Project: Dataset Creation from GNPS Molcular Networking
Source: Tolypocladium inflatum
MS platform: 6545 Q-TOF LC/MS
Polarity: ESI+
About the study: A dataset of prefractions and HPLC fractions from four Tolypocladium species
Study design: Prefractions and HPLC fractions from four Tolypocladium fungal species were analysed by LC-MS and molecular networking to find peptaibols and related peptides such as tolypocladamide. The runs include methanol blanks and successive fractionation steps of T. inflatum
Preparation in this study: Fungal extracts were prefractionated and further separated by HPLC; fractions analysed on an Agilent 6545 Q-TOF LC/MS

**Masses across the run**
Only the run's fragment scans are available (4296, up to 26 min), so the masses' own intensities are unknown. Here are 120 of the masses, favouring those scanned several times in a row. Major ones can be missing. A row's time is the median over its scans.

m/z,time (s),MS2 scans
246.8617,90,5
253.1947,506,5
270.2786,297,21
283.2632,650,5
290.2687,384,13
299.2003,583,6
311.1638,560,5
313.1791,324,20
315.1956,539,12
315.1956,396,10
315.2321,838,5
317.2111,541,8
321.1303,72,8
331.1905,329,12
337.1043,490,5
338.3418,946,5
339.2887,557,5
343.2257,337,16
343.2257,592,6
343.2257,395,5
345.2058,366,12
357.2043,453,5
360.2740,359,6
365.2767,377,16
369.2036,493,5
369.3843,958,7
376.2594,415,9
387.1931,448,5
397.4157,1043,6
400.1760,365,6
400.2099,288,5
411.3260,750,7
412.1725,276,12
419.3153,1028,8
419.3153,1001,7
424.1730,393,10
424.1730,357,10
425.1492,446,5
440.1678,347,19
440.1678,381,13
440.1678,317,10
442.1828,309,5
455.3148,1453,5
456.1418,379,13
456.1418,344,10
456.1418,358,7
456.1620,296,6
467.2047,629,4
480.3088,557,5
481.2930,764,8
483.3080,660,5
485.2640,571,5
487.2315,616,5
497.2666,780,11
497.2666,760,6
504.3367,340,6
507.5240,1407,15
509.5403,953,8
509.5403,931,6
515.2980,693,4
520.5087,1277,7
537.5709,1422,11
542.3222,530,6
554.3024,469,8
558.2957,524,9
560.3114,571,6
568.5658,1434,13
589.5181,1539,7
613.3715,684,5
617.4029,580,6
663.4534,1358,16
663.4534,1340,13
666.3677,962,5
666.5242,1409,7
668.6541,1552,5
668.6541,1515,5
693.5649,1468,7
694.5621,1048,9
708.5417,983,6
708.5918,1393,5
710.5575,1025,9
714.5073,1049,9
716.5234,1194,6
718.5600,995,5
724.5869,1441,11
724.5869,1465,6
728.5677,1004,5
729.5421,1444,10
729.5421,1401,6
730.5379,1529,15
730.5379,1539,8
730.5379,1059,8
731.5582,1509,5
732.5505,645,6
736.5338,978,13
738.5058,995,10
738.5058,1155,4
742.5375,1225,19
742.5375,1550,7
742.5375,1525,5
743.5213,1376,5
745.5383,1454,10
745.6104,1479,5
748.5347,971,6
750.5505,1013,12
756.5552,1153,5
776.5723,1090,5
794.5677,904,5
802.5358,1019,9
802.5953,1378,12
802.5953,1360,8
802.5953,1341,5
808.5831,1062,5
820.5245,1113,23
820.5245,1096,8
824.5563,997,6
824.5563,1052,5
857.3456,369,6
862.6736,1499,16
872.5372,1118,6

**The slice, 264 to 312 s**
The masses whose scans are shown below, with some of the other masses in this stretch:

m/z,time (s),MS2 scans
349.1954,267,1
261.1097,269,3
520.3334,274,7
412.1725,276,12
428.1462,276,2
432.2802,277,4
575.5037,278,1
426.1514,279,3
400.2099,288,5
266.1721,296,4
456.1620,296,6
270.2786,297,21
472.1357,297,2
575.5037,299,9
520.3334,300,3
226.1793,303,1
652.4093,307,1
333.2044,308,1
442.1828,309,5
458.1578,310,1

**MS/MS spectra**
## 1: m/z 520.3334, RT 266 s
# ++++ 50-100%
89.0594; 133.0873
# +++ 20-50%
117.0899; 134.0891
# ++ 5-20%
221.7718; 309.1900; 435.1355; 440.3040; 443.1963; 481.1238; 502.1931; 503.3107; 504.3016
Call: Best ion formula, uncertain: C22H50NO12+. A better scan would help confirm this.

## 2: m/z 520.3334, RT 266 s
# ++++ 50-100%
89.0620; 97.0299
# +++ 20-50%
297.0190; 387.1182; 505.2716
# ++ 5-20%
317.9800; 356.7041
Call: Best ion formula, uncertain: C22H50NO12+. Much of the strong signal is not assigned to this ion.

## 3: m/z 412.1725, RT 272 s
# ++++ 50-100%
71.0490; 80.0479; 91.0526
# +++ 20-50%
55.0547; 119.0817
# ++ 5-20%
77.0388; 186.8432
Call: By mass alone: 119.0817 C4H11N2O2+, 77.0388 C6H5+, 71.0490 C4H7O+, 55.0547 C4H7+.

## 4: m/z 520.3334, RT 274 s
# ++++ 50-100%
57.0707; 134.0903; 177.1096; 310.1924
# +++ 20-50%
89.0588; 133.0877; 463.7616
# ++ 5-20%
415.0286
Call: Best ion formula, uncertain: C22H50NO12+. A better scan would help confirm this. Much of the strong signal is not assigned to this ion.

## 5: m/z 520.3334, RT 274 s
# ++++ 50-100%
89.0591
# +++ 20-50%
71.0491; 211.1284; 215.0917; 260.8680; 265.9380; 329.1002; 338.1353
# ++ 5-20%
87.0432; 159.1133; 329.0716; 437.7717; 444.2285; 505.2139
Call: Likely undecaethylene glycol, OCCOCCOCCOCCOCCOCCOCCOCCOCCOCCOCCO (C22H46O12, [M+NH4]+). Much of the strong signal is not assigned to this ion.

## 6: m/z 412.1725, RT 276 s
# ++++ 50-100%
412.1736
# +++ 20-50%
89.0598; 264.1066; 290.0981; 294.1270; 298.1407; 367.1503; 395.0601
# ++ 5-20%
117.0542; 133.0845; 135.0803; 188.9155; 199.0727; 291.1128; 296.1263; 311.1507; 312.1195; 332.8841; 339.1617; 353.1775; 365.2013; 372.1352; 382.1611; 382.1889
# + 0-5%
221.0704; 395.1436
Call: Losses from the precursor: CH2O to 382.1611, CH3NO to 367.1503. By mass alone: 135.0803 C9H11O+, 117.0542 C5H9O3+, 89.0598 C4H9O2+.

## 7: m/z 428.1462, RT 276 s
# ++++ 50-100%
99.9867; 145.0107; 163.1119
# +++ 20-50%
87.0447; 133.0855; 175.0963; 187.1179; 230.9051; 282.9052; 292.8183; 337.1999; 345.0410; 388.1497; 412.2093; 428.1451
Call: By mass alone: 163.1119 C11H15O+, 133.0855 C6H13O3+.

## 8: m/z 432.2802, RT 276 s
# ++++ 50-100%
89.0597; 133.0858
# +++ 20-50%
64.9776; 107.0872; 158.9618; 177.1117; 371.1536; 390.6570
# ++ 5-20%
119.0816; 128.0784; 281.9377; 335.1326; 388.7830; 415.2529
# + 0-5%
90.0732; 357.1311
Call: Best ion formula, uncertain: C18H42NO10+. A better scan would help confirm this.
Fragment ions:
89.0597: C4H9O2+
133.0858: C6H13O3+
177.1117: C8H17O4+
415.2529: C18H39O10+ loss of NH3

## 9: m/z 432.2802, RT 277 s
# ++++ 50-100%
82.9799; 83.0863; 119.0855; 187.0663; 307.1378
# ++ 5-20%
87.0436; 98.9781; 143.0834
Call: The ion is C18H42NO10+. A better scan would help confirm this. Much of the strong signal is not assigned to this ion.

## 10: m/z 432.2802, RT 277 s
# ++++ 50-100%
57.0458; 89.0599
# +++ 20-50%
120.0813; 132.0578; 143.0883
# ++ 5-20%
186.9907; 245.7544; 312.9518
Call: Best ion formula, uncertain: C18H42NO10+. A better scan would help confirm this. Much of the strong signal is not assigned to this ion.

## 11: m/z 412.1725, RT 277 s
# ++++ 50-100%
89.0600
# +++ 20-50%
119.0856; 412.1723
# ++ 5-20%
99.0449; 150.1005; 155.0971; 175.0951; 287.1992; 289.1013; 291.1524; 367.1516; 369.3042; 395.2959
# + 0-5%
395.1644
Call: By mass alone: 119.0856 C9H11+, 89.0600 C4H9O2+. Candidate ion formulas, none certain: C19H30N3O3S2+ 0.09.

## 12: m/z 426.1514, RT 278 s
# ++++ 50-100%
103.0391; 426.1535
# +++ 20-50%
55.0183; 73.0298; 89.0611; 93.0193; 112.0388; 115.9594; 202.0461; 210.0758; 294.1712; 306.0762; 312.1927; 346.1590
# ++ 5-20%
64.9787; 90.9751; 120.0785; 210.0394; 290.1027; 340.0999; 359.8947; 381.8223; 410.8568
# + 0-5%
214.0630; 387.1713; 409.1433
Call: By mass alone: 112.0388 C5H6NO2+, 103.0391 C4H7O3+, 55.0183 C3H3O+.

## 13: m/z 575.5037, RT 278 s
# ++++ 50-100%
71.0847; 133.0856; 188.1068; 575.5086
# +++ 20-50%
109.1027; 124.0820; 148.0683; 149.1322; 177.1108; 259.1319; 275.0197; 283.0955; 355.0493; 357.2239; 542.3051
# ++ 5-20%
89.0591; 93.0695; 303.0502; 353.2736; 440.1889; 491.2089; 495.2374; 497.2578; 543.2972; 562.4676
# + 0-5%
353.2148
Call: By mass alone: 149.1322 C11H17+, 133.0856 C6H13O3+, 93.0695 C7H9+.

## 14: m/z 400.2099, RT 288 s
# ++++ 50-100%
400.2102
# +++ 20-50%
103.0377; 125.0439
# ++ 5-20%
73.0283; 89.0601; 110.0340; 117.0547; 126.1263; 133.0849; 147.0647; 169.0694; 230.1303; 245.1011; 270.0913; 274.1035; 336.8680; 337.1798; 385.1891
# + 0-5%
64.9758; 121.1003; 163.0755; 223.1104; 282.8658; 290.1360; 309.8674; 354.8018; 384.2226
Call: By mass alone: 117.0547 C5H9O3+, 89.0601 C4H9O2+, 73.0283 C3H5O2+.

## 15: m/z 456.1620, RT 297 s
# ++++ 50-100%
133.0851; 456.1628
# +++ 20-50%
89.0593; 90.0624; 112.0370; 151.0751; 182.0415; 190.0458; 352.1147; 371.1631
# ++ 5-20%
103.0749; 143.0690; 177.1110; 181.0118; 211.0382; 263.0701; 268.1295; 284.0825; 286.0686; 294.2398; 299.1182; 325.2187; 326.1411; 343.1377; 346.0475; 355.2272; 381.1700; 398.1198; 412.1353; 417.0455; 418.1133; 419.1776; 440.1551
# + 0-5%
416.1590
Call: By mass alone: 103.0749 C5H11O2+, 89.0593 C4H9O2+.

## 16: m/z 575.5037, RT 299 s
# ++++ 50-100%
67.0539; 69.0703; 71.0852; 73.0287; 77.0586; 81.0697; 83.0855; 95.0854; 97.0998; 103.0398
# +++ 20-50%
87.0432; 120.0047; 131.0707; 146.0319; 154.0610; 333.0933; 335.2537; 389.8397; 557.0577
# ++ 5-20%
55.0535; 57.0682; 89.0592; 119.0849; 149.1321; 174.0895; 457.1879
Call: The ion is C37H67O4+.
Fragment ions:
55.0535: C4H7+
67.0539: C5H7+
69.0703: C5H9+
71.0852: C5H11+
73.0287: C3H5O2+
81.0697: C6H9+
83.0855: C6H11+
87.0432: C4H7O2+
95.0854: C7H11+
103.0398: C4H7O3+
119.0849: C9H11+
131.0707: C6H11O3+
149.1321: C11H17+

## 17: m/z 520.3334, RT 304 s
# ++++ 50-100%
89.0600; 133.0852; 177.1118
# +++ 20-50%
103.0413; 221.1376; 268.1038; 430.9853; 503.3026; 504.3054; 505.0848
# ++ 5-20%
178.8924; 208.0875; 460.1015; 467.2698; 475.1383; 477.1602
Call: The ion is C22H50NO12+.
Fragment ions:
89.0600: C4H9O2+
133.0852: C6H13O3+
177.1118: C8H17O4+
208.0875: C15H12O+•
221.1376: C10H21O5+

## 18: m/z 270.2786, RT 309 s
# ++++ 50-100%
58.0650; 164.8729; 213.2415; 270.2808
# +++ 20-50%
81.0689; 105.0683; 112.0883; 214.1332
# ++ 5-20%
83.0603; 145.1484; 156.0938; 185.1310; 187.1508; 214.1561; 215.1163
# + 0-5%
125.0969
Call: By mass alone: 58.0650 C3H8N+.

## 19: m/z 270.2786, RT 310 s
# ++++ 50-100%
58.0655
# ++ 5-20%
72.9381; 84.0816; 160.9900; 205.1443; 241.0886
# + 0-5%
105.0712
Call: Best ion formula, uncertain: C17H36NO+. A better scan would help confirm this.
Fragment ions:
58.0655: C3H8N+
84.0816: C5H10N+

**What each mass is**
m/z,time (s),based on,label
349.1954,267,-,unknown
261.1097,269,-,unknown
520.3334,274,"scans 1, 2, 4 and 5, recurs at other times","likely undecaethylene glycol, C22H46O12 [M+NH4]+ (the spectrum may be mixed), usually a lab contaminant (perhaps background, or a peak's tail)"
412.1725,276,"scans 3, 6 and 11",unknown
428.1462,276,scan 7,unknown
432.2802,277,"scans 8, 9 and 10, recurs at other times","tentatively C18H42NO10+ (perhaps background, or a peak's tail)"
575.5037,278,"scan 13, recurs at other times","unknown (perhaps background, or a peak's tail)"
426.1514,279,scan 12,unknown
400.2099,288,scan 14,unknown
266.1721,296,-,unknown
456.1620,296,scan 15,unknown
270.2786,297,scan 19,tentatively C17H36NO+
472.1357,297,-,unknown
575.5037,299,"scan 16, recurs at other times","C37H67O4+ (perhaps background, or a peak's tail)"
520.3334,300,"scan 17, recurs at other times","C22H50NO12+ (perhaps background, or a peak's tail)"
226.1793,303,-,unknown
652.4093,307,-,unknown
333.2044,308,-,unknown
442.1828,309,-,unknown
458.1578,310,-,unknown